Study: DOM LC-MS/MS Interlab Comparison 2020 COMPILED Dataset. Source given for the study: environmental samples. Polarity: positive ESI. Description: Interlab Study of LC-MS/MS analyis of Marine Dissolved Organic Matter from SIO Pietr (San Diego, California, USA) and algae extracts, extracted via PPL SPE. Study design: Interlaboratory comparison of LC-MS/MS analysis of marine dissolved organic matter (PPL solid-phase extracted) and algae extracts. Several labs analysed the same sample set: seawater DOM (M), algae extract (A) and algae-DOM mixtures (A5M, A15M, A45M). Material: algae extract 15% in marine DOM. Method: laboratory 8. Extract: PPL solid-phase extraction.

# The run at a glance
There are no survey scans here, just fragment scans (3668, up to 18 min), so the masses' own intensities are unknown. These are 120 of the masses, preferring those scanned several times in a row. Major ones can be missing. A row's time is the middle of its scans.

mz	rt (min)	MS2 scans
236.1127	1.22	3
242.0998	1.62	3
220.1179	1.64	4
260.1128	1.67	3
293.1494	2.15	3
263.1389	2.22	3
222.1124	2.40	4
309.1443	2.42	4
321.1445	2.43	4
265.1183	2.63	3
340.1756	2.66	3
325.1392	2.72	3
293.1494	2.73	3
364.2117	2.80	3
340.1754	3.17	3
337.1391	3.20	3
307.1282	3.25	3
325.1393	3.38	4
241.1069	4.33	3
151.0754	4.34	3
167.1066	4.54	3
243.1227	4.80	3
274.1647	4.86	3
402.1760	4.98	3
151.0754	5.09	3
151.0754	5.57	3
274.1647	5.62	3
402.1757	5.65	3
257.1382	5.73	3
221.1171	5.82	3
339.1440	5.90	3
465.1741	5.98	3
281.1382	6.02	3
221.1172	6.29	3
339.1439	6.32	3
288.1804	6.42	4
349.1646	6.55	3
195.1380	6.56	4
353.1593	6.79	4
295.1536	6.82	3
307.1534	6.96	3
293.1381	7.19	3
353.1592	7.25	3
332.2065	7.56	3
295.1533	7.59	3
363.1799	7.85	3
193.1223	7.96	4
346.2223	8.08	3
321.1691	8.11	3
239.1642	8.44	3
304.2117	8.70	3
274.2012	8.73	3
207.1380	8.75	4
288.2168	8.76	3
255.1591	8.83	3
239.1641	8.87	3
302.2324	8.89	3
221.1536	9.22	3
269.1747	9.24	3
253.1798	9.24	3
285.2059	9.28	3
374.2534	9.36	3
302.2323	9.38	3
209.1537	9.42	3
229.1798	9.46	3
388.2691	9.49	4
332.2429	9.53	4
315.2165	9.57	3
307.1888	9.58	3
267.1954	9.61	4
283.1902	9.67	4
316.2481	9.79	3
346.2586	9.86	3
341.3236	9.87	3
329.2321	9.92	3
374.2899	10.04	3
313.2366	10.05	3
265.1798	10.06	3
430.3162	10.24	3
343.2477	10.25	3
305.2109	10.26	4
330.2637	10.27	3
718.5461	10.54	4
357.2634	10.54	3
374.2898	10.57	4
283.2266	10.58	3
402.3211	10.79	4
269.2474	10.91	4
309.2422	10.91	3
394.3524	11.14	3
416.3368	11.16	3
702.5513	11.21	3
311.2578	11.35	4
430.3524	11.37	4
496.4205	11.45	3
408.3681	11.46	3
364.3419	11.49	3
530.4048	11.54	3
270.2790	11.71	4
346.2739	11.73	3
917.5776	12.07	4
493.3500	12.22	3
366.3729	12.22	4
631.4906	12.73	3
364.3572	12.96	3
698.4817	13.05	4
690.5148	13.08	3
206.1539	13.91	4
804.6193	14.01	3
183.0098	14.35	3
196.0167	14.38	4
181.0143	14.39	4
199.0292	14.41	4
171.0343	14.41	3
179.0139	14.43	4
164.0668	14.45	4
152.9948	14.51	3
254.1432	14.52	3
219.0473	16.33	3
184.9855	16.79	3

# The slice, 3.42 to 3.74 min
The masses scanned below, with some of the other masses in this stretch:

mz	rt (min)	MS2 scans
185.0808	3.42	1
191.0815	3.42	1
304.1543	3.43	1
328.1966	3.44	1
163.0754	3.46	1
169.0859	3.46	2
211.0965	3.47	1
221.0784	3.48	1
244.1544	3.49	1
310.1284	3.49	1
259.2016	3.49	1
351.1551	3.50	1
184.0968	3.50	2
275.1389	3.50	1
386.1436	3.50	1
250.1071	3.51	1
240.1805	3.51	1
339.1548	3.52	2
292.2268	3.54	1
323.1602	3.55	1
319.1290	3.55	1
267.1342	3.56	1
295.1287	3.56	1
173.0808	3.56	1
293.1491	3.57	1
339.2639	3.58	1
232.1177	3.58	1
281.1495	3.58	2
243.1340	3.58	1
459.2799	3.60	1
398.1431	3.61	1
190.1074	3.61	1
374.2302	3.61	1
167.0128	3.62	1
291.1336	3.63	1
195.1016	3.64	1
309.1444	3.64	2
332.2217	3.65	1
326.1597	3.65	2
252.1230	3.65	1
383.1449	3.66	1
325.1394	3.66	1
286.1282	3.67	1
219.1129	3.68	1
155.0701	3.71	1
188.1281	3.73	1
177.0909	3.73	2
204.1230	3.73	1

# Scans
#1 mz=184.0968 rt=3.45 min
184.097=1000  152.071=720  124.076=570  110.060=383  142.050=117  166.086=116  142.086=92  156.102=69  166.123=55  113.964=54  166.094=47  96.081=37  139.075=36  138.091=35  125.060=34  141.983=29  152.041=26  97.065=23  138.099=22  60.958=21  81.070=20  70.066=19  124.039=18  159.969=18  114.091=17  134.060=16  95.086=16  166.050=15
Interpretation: Ion formula C9H14NO3+; adduct and structure open.
Peaks: 96.081 C6H10N+ (loss of C3H4O3); 110.060 C6H8NO+ (loss of C3H6O2); 124.076 C7H10NO+ (loss of C2H4O2); 125.060 C7H9O2+ (loss of C2H5NO); 138.091 C8H12NO+ (loss of CH2O2); 139.075 C8H11O2+ (loss of CH3NO); 142.050 C6H8NO3+ (loss of C3H6); 142.086 C7H12NO2+ (loss of C2H2O); 152.071 C8H10NO2+ (loss of CH4O); 156.102 C8H14NO2+ (loss of CO); 166.086 C9H12NO2+ (loss of H2O); 184.097 precursor

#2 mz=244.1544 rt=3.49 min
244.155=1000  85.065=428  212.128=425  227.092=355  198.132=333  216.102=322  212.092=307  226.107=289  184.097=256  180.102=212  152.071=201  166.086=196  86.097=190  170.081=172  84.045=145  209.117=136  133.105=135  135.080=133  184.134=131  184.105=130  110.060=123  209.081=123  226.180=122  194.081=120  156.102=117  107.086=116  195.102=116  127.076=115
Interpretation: Ion formula probably C12H22NO4+.

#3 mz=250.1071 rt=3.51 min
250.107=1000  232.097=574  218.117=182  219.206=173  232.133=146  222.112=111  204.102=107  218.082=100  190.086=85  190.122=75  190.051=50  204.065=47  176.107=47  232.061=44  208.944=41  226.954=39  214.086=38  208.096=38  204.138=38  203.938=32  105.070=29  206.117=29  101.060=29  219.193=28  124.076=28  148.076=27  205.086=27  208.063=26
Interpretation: Ion formula probably C13H16NO4+. This spectrum alone may not be enough to confirm it.
Peaks: 101.060 C5H9O2+ (loss of C8H7NO2); 105.070 C8H9+ (loss of C5H7NO4); 124.076 C7H10NO+ (loss of C6H6O3); 148.076 C9H10NO+ (loss of C4H6O3); 176.107 C11H14NO+ (loss of C2H2O3); 190.051 C10H8NO3+ (loss of C3H8O); 190.086 C11H12NO2+ (loss of C2H4O2); 204.065 C11H10NO3+ (loss of C2H6O); 204.102 C12H14NO2+ (loss of CH2O2); 205.086 C12H13O3+ (loss of CH3NO); 214.086 C13H12NO2+ (loss of 2 H2O); 218.082 C12H12NO3+ (loss of CH4O); 222.112 C12H16NO3+ (loss of CO); 232.097 C13H14NO3+ (loss of H2O); 250.107 precursor

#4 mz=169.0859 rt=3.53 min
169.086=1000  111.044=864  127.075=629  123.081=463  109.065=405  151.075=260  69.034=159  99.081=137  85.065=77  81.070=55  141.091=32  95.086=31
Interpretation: Ion formula C9H13O3+; adduct and structure open.
Peaks: 69.034 C4H5O+ (loss of C5H8O2); 81.070 C6H9+ (loss of C3H4O3); 85.065 C5H9O+ (loss of C4H4O2); 99.081 C6H11O+ (loss of C3H2O2); 109.065 C7H9O+ (loss of C2H4O2); 111.044 C6H7O2+ (loss of C3H6O); 123.081 C8H11O+ (loss of CH2O2); 127.075 C7H11O2+ (loss of C2H2O); 151.075 C9H11O2+ (loss of H2O); 169.086 precursor
Candidates for C9H12O3 [M+H]+, with the chance of each: 18% 3-methyl-2-(3-oxobutyl)-2H-furan-5-one, CC(=O)CCC1OC(=O)C=C1C; 4% Epoxyoxophorone, CC1(C)CC(=O)C2OC2(C)C1=O; 3% 2-(3-oxobutyl)cyclopentane-1,3-dione, CC(=O)CCC1C(=O)CCC1=O; 3% CC(=O)CCC1=C(C)COC1=O (in silico); 72% something else

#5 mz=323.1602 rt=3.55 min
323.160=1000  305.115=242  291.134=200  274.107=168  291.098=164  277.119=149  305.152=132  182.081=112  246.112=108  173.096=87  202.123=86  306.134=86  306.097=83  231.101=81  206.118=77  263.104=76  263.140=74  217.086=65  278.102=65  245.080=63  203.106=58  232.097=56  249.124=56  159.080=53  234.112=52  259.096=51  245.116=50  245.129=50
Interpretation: C16H23N2O5+; most likely C16H22N2O5 as [M+H]+. No structure assigned. Class: Carboxylic acids and derivatives. This scan alone may not settle the call.
Peaks: 159.080 C11H11O+ (loss of C5H12N2O4); 173.096 C12H13O+ (loss of C4H10N2O4); 182.081 C9H12NO3+ (loss of C7H11NO2); 202.123 C13H16NO+ (loss of C3H7NO4); 203.106 C13H15O2+ (loss of C3H8N2O3); 206.118 C12H16NO2+ (loss of C4H7NO3); 217.086 C13H13O3+ (loss of C3H10N2O2); 231.101 C14H15O3+ (loss of C2H8N2O2); 232.097 C13H14NO3+ (loss of C3H9NO2); 234.112 C13H16NO3+ (loss of C3H7NO2); 245.129 C14H17N2O2+ (loss of C2H6O3); 246.112 C14H16NO3+ (loss of C2H7NO2); 249.124 C13H17N2O3+ (loss of C3H6O2); 263.140 C14H19N2O3+ (loss of C2H4O2); 277.119 C14H17N2O4+ (loss of C2H6O); 278.102 C14H16NO5+ (loss of C2H7N); 291.134 C15H19N2O4+ (loss of CH4O); 306.134 C16H20NO5+ (loss of NH3); 323.160 precursor
Candidates for C16H22N2O5 [M+H]+, with the chance of each: 15% COC(=O)C(N)CCC(=O)NC(Cc1ccccc1)C(=O)OC (in silico); 85% something else

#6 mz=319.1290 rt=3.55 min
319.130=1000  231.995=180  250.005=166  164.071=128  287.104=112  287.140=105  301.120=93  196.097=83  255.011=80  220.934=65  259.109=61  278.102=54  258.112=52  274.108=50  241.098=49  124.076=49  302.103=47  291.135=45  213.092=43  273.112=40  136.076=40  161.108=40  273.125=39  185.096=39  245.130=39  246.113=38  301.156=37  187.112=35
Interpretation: Ion formula probably C16H19N2O5+. Another ion of the same compound would help confirm this.
Peaks: 124.076 C7H10NO+ (loss of C9H9NO4); 136.076 C8H10NO+ (loss of C8H9NO4); 161.108 C10H13N2+ (loss of C6H6O5); 164.071 C9H10NO2+ (loss of C7H9NO3); 185.096 C13H13O+ (loss of C3H6N2O4); 187.112 C13H15O+ (loss of C3H4N2O4); 196.097 C10H14NO3+ (loss of C6H5NO2); 213.092 C14H13O2+ (loss of C2H6N2O3); 241.098 C14H13N2O2+ (loss of C2H6O3); 245.130 C14H17N2O2+ (loss of C2H2O3); 246.113 C14H16NO3+ (loss of C2H3NO2); 258.112 C15H16NO3+ (loss of CH3NO2); 259.109 C14H15N2O3+ (loss of C2H4O2); 273.125 C15H17N2O3+ (loss of CH2O2); 274.108 C15H16NO4+ (loss of CH3NO); 287.104 C15H15N2O4+ (loss of CH4O); 291.135 C15H19N2O4+ (loss of CO); 302.103 C16H16NO5+ (loss of NH3); 319.130 precursor

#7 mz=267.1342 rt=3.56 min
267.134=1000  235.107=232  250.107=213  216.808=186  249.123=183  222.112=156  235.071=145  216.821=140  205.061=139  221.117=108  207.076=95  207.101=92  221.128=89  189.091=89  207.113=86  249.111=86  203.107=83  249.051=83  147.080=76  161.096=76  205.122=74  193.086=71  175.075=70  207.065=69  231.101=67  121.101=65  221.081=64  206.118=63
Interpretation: Ion formula probably C13H19N2O4+. This scan alone may not settle the call.
Peaks: 121.101 C9H13+ (loss of C4H6N2O4); 147.080 C10H11O+ (loss of C3H8N2O3); 161.096 C11H13O+ (loss of C2H6N2O3); 175.075 C11H11O2+ (loss of C2H8N2O2); 189.091 C12H13O2+ (loss of CH6N2O2); 193.086 C11H13O3+ (loss of C2H6N2O); 205.061 C10H9N2O3+; 206.118 C12H16NO2+ (loss of CH3NO2); 207.065 C11H11O4+ (loss of C2H8N2); 207.076 C10H11N2O3+ (loss of C3H8O); 207.101 C12H15O3+ (loss of CH4N2O); 207.113 C11H15N2O2+ (loss of C2H4O2); 221.081 C12H13O4+ (loss of CH6N2); 221.128 C12H17N2O2+ (loss of CH2O2); 222.112 C12H16NO3+ (loss of CH3NO); 249.123 C13H17N2O3+ (loss of H2O); 250.107 C13H16NO4+ (loss of NH3); 267.134 precursor

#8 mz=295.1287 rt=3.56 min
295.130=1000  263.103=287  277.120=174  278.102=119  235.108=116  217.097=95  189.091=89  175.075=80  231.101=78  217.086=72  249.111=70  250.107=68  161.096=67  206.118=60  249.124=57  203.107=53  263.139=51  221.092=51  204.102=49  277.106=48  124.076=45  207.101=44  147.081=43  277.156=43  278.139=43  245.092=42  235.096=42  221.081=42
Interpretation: C14H19N2O5+; most likely C14H18N2O5 as [M+H]+. No structure assigned.
Peaks: 124.076 C7H10NO+ (loss of C7H9NO4); 147.081 C10H11O+ (loss of C4H8N2O4); 161.096 C11H13O+ (loss of C3H6N2O4); 175.075 C11H11O2+ (loss of C3H8N2O3); 189.091 C12H13O2+ (loss of C2H6N2O3); 203.107 C13H15O2+ (loss of CH4N2O3); 204.102 C12H14NO2+ (loss of C2H5NO3); 206.118 C12H16NO2+ (loss of C2H3NO3); 207.101 C12H15O3+ (loss of C2H4N2O2); 217.086 C13H13O3+ (loss of CH6N2O2); 217.097 C12H13N2O2+ (loss of C2H6O3); 221.081 C12H13O4+ (loss of C2H6N2O); 221.092 C11H13N2O3+ (loss of C3H6O2); 235.096 C13H15O4+ (loss of CH4N2O); 235.108 C12H15N2O3+ (loss of C2H4O2); 245.092 C13H13N2O3+; 249.124 C13H17N2O3+ (loss of CH2O2); 263.103 C13H15N2O4+ (loss of CH4O); 277.120 C14H17N2O4+ (loss of H2O); 278.102 C14H16NO5+ (loss of NH3); 295.130 precursor
Candidates for C14H18N2O5 [M+H]+, with the chance of each: 45% Aspartame, COC(=O)C(Cc1ccccc1)NC(=O)C(N)CC(=O)O; 19% NC(=O)CCC(NC(Cc1ccccc1)C(=O)O)C(=O)O; 3% Chicamycin A, COc1cc2c(cc1O)NC(OC)C1CC(O)CN1C2=O; 33% something else

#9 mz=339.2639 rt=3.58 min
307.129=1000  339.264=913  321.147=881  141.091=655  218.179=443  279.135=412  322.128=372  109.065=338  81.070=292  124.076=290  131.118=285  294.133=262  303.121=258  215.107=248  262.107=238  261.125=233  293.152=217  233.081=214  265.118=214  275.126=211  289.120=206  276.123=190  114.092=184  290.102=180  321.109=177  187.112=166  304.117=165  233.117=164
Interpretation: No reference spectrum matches. No formula scored well. Low-mass fragments fit 141.091 C8H13O2+, 131.118 C6H15N2O+, 124.076 C7H10NO+, 114.092 C6H12NO+, 109.065 C7H9O+, 81.070 C6H9+.

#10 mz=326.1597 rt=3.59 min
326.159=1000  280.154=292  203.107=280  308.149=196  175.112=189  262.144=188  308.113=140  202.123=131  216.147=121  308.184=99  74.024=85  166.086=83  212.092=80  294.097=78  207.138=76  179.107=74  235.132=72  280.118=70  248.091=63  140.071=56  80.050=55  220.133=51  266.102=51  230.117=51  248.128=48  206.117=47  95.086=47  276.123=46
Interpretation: C16H24NO6+; most likely C16H23NO6 as [M+H]+. No structure assigned. Class: Carboxylic acids and derivatives.
Peaks: 74.024 C2H4NO2+; 80.050 C5H6N+; 95.086 C7H11+; 140.071 C7H10NO2+ (loss of C9H14O4); 166.086 C9H12NO2+ (loss of C7H12O4); 175.112 C12H15O+ (loss of C4H9NO5); 179.107 C11H15O2+ (loss of C5H9NO4); 202.123 C13H16NO+ (loss of C3H8O5); 203.107 C13H15O2+ (loss of C3H9NO4); 206.117 C12H16NO2+ (loss of C4H8O4); 207.138 C13H19O2+ (loss of C3H5NO4); 212.092 C10H14NO4+ (loss of C6H10O2); 220.133 C13H18NO2+ (loss of C3H6O4); 230.117 C14H16NO2+; 235.132 C14H19O3+ (loss of C2H5NO3); 248.091 C13H14NO4+; 248.128 C14H18NO3+ (loss of C2H6O3); 262.144 C15H20NO3+ (loss of CH2O2 + H2O); 266.102 C13H16NO5+ (loss of C3H8O); 276.123 C15H18NO4+; 280.118 C14H18NO5+ (loss of C2H6O); 280.154 C15H22NO4+ (loss of CH2O2); 326.159 precursor
Candidates for C16H23NO6 [M+H]+, with the chance of each: 9% COC(=O)CC1C(C(C)=CC=CC(C)C(=O)O)CNC1C(=O)O (in silico); 6% CC(=CC=CC(C)(C)C(=O)O)C1CNC(C(=O)O)C1CC(=O)O; 3% COC(=O)C(C)C=CC=C(C)C1CNC(C(=O)O)C1CC(=O)O (in silico); 82% something else

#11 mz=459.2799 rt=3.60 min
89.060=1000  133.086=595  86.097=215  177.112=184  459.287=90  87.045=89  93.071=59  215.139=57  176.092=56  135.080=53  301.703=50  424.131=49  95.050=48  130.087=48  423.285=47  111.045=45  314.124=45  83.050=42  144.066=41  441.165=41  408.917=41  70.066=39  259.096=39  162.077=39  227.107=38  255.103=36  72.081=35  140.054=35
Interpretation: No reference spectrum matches. No formula scored well. Low-mass fragments fit 135.080 C9H11O+, 133.086 C6H13O3+, 93.071 C7H9+, 89.060 C4H9O2+, 87.045 C4H7O2+, 86.097 C5H12N+. Possible markers: 133.086 (polyethylene glycol unit), 89.060 (polyethylene glycol unit), 86.097 (leucine or isoleucine immonium).

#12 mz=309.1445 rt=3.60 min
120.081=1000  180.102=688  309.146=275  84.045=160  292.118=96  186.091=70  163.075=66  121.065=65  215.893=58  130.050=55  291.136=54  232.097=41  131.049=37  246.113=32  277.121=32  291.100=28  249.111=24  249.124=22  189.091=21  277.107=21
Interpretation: C15H21N2O5+; most likely C15H20N2O5 as [M+H]+. No structure assigned. Class: Carboxylic acids and derivatives.
Peaks: 84.045 C4H6NO+; 120.081 C8H10N+ (loss of C7H11NO5); 121.065 C8H9O+ (loss of C7H12N2O4); 130.050 C5H8NO3+ (loss of C10H13NO2); 163.075 C10H11O2+ (loss of C5H10N2O3); 180.102 C10H14NO2+ (loss of C5H7NO3); 186.091 C12H12NO+ (loss of C3H9NO4); 232.097 C13H14NO3+ (loss of C2H7NO2); 292.118 C15H18NO5+ (loss of NH3); 309.146 precursor
Candidates for C15H20N2O5 [M+H]+, with the chance of each: 23% COC(=O)C(Cc1ccccc1)NC(=O)CCC(N)C(=O)O (in silico); 77% something else

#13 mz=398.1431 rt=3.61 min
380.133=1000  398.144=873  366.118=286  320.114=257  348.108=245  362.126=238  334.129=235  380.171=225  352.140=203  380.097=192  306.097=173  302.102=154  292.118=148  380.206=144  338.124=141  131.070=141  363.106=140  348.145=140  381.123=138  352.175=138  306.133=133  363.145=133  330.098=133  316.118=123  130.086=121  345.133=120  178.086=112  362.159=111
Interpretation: Ion formula probably C18H24NO9+. This scan alone may not settle the call.
Peaks: 130.086 C6H12NO2+; 131.070 C6H11O3+; 178.086 C10H12NO2+; 292.118 C15H18NO5+ (loss of C3H6O4); 302.102 C16H16NO5+; 306.097 C15H16NO6+ (loss of C3H8O3); 316.118 C17H18NO5+; 320.114 C16H18NO6+ (loss of C2H6O3); 330.098 C17H16NO6+; 334.129 C17H20NO6+ (loss of CH2O2 + H2O); 338.124 C16H20NO7+ (loss of C2H4O2); 348.108 C17H18NO7+; 352.140 C17H22NO7+ (loss of CH2O2); 366.118 C17H20NO8+ (loss of CH4O); 398.144 precursor

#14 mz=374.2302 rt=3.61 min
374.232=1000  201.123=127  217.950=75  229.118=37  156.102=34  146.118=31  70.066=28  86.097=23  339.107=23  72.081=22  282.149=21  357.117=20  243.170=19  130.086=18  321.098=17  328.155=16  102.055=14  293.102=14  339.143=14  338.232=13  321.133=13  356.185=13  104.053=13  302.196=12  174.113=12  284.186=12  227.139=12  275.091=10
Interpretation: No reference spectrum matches. No formula scored well. Low-mass fragments fit 174.113 C8H16NO3+, 156.102 C8H14NO2+, 146.118 C7H16NO2+, 130.086 C6H12NO2+, 102.055 C4H8NO2+, 86.097 C5H12N+, 72.081 C4H10N+. Possible markers: 86.097 (leucine or isoleucine immonium).

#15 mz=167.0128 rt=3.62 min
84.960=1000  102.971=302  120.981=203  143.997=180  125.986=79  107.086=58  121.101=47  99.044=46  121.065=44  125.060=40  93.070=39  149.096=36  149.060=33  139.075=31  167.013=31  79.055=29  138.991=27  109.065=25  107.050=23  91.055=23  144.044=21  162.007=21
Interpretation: Reads as inorganic or metal-containing ion.

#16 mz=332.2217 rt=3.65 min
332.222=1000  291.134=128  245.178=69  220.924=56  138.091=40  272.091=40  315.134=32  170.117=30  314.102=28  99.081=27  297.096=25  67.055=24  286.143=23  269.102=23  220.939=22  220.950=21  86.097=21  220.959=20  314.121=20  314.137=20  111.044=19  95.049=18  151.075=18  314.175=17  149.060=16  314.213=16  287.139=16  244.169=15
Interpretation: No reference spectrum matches. No formula scored well. Neutral losses: H2O to 314.213. Low-mass fragments fit 138.091 C8H12NO+, 111.044 C6H7O2+, 99.081 C6H11O+, 95.049 C6H7O+, 86.097 C5H12N+, 67.055 C5H7+. Possible markers: 86.097 (leucine or isoleucine immonium).

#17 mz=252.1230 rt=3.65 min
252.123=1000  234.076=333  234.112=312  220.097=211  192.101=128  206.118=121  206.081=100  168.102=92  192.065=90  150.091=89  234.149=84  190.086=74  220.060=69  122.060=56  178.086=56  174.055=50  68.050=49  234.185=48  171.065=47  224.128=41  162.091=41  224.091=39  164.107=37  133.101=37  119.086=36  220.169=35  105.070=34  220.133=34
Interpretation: C13H18NO4+; most likely C13H17NO4 as [M+H]+. No structure assigned.
Peaks: 68.050 C4H6N+ (loss of C9H12O4); 105.070 C8H9+ (loss of C5H9NO4); 119.086 C9H11+ (loss of C4H7NO4); 122.060 C7H8NO+ (loss of C6H10O3); 133.101 C10H13+ (loss of C3H5NO4); 150.091 C9H12NO+ (loss of C4H6O3); 162.091 C10H12NO+ (loss of C3H6O3); 164.107 C10H14NO+ (loss of C3H4O3); 168.102 C9H14NO2+ (loss of C4H4O2); 171.065 C8H11O4+ (loss of C5H7N); 174.055 C10H8NO2+; 178.086 C10H12NO2+ (loss of C3H6O2); 190.086 C11H12NO2+ (loss of C2H6O2); 192.065 C10H10NO3+ (loss of C3H8O); 192.101 C11H14NO2+ (loss of C2H4O2); 206.081 C11H12NO3+ (loss of C2H6O); 206.118 C12H16NO2+ (loss of CH2O2); 220.097 C12H14NO3+ (loss of CH4O); 224.091 C11H14NO4+ (loss of C2H4); 234.112 C13H16NO3+ (loss of H2O); 252.123 precursor

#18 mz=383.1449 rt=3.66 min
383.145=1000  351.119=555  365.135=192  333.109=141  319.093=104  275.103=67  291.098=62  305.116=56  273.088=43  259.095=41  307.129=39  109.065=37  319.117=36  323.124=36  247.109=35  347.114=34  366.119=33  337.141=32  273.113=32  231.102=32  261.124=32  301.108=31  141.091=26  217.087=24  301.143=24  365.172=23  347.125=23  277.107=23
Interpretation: C17H23N2O8+; most likely C17H22N2O8 as [M+H]+. No structure assigned.
Peaks: 109.065 C7H9O+; 141.091 C8H13O2+; 217.087 C13H13O3+ (loss of C4H10N2O5); 231.102 C14H15O3+ (loss of C3H8N2O5); 247.109 C13H15N2O3+ (loss of C4H8O5); 261.124 C14H17N2O3+ (loss of C3H6O5); 273.088 C14H13N2O4+; 273.113 C16H17O4+ (loss of CH6N2O4); 275.103 C14H15N2O4+ (loss of C3H8O4); 277.107 C15H17O5+ (loss of C2H6N2O3); 291.098 C14H15N2O5+ (loss of C3H8O3); 307.129 C15H19N2O5+ (loss of C2H4O3); 319.093 C15H15N2O6+; 323.124 C15H19N2O6+ (loss of C2H4O2); 333.109 C16H17N2O6+; 337.141 C16H21N2O6+ (loss of CH2O2); 347.125 C17H19N2O6+ (loss of 2 H2O); 351.119 C16H19N2O7+ (loss of CH4O); 365.135 C17H21N2O7+ (loss of H2O); 366.119 C17H20NO8+ (loss of NH3); 383.145 precursor

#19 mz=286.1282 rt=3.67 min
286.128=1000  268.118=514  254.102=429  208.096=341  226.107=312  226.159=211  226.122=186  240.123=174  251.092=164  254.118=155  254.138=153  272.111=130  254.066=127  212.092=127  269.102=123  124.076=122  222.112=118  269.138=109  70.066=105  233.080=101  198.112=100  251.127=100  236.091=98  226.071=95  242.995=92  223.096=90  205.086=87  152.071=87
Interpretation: Ion formula probably C13H20NO6+.
Peaks: 70.066 C4H8N+; 124.076 C7H10NO+ (loss of C6H10O5); 152.071 C8H10NO2+ (loss of C5H10O4); 198.112 C10H16NO3+ (loss of C3H4O3); 205.086 C12H13O3+; 208.096 C11H14NO3+ (loss of C2H6O3); 212.092 C10H14NO4+ (loss of C3H6O2); 223.096 C12H15O4+ (loss of CH5NO2); 226.071 C10H12NO5+ (loss of C3H8O); 226.107 C11H16NO4+ (loss of C2H4O2); 236.091 C12H14NO4+; 240.123 C12H18NO4+ (loss of CH2O2); 251.092 C13H15O5+ (loss of H2O + NH3); 254.102 C12H16NO5+ (loss of CH4O); 269.102 C13H17O6+ (loss of NH3); 286.128 precursor

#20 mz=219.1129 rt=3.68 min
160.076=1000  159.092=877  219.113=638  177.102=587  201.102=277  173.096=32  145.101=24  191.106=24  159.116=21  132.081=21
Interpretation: Tentatively N-Acetylserotonin, CC(=O)NCCc1c[nH]c2ccc(O)cc12 or a related isomer (C12H14N2O2, [M+H]+). Class: Indoles and derivatives.
Peaks: 159.092 C10H11N2+ (loss of C2H4O2); 160.076 C10H10NO+ (loss of C2H5NO); 177.102 C10H13N2O+ (loss of C2H2O); 201.102 C12H13N2O+ (loss of H2O); 219.113 precursor
Candidates for C12H14N2O2 [M+H]+, with the chance of each: 10% N-Acetylserotonin, CC(=O)NCCc1c[nH]c2ccc(O)cc12; 9% N-[2-(2-oxo-1,3-dihydroindol-3-yl)ethyl]acetamide, CC(=O)NCCC1C(=O)Nc2ccccc21; 4% 1-acetyl-1,2,3,3a,8,8ahexahydropyrrolo[2,3-b]indol-3a-ol, CC(=O)N1CCC2(O)c3ccccc3NC12; 77% something else

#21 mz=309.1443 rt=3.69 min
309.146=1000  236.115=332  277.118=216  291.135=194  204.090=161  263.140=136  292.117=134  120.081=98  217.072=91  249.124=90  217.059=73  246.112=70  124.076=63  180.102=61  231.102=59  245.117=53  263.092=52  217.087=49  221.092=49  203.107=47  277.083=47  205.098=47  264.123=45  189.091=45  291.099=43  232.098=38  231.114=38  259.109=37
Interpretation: Ion formula C15H21N2O5+; adduct and structure open.
Peaks: 120.081 C8H10N+ (loss of C7H11NO5); 124.076 C7H10NO+ (loss of C8H11NO4); 180.102 C10H14NO2+ (loss of C5H7NO3); 189.091 C12H13O2+ (loss of C3H8N2O3); 203.107 C13H15O2+ (loss of C2H6N2O3); 204.090 C11H12N2O2+•; 205.098 C11H13N2O2+ (loss of C4H8O3); 217.087 C13H13O3+ (loss of C2H8N2O2); 221.092 C11H13N2O3+ (loss of C4H8O2); 231.102 C14H15O3+ (loss of CH6N2O2); 231.114 C13H15N2O2+ (loss of C2H6O3); 232.098 C13H14NO3+ (loss of C2H7NO2); 236.115 C12H16N2O3+•; 249.124 C13H17N2O3+ (loss of C2H4O2); 259.109 C14H15N2O3+; 263.092 C14H15O5+ (loss of CH6N2); 263.140 C14H19N2O3+ (loss of CH2O2); 264.123 C14H18NO4+ (loss of CH3NO); 277.118 C14H17N2O4+ (loss of CH4O); 291.135 C15H19N2O4+ (loss of H2O); 309.146 precursor

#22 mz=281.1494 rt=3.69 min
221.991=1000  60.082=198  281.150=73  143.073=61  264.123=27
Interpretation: Ion formula probably C14H21N2O4+. This scan alone may not settle the call. Some main peaks are unassigned, so the spectrum may be mixed.

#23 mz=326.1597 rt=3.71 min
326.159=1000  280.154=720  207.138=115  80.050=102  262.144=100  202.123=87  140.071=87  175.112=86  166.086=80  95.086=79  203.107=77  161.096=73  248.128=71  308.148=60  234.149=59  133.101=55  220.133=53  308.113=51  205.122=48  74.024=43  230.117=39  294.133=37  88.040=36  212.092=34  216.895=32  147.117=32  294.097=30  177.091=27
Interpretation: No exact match. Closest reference: 3-Pyrrolidineacetic acid, 2-carboxy-4-[(1Z,3E,5R)-5-carboxy-1-methyl-1,3-hexadien-1-yl]-, (2S,3S,4S)-, CC(=CC=CC(C)C(=O)O)C1CNC(C(=O)O)C1CC(=O)O ([M+H]+ 312.1442), shifted by +14.0157 (+CH2). Ion C16H24NO6+, neutral C16H23NO6. Most simply one more CH2 (methylated form or homolog), position undetermined. Treat the relationship as a lead only.
Peaks: 80.050 C5H6N+; 88.040 C3H6NO2+; 95.086 C7H11+; 133.101 C10H13+ (loss of C6H11NO6); 140.071 C7H10NO2+ (loss of C9H14O4); 147.117 C11H15+ (loss of C5H9NO6); 161.096 C11H13O+ (loss of C5H11NO5); 166.086 C9H12NO2+ (loss of C7H12O4); 175.112 C12H15O+ (loss of C4H9NO5); 177.091 C11H13O2+ (loss of C5H11NO4); 202.123 C13H16NO+ (loss of C3H8O5); 203.107 C13H15O2+ (loss of C3H9NO4); 205.122 C13H17O2+ (loss of C3H7NO4); 207.138 C13H19O2+ (loss of C3H5NO4); 212.092 C10H14NO4+ (loss of C6H10O2); 220.133 C13H18NO2+ (loss of C3H6O4); 230.117 C14H16NO2+; 234.149 C14H20NO2+ (loss of C2H4O4); 248.128 C14H18NO3+ (loss of C2H6O3); 262.144 C15H20NO3+ (loss of CH2O2 + H2O); 280.154 C15H22NO4+ (loss of CH2O2); 326.159 precursor

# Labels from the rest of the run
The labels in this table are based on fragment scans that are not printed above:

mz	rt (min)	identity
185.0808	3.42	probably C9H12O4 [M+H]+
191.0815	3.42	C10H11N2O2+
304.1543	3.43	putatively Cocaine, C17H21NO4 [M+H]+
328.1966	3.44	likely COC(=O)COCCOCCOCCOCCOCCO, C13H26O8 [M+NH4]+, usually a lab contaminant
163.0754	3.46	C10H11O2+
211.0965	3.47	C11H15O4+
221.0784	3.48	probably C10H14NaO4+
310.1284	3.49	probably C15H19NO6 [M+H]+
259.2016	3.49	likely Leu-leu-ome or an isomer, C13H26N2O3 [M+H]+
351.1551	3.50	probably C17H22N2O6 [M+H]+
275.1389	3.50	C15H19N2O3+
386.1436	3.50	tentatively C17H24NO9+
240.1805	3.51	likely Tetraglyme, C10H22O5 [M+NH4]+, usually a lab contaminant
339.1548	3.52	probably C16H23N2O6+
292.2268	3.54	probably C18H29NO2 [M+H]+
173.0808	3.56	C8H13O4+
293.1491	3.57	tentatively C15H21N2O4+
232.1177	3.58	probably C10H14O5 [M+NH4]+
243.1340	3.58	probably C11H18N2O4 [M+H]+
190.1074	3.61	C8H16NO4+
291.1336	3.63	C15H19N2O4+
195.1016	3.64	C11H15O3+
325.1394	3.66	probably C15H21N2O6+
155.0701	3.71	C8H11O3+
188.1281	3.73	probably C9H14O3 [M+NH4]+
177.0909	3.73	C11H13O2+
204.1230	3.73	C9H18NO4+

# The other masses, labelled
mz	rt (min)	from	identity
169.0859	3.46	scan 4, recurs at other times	C9H13O3+ (perhaps background, or a peak's tail)
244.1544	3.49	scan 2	tentatively C12H22NO4+
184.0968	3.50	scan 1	C9H14NO3+
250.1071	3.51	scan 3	tentatively C13H16NO4+
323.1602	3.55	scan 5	probably C16H22N2O5 [M+H]+
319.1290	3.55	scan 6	tentatively C16H19N2O5+
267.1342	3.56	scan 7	tentatively C13H19N2O4+
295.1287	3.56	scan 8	probably C14H18N2O5 [M+H]+
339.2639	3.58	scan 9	unlabelled
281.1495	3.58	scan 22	tentatively C14H21N2O4+ (the spectrum may be mixed)
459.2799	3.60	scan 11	unlabelled
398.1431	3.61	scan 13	tentatively C18H24NO9+
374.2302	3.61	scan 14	unlabelled
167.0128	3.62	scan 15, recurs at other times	probably an inorganic or metal-containing ion (perhaps background, or a peak's tail)
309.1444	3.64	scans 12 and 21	probably C15H20N2O5 [M+H]+
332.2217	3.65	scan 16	unlabelled
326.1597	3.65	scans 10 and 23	probably C16H23NO6 [M+H]+
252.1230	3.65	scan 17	probably C13H17NO4 [M+H]+
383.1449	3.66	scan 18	probably C17H22N2O8 [M+H]+
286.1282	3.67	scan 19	tentatively C13H20NO6+
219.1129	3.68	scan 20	tentatively N-Acetylserotonin or an isomer, C12H14N2O2 [M+H]+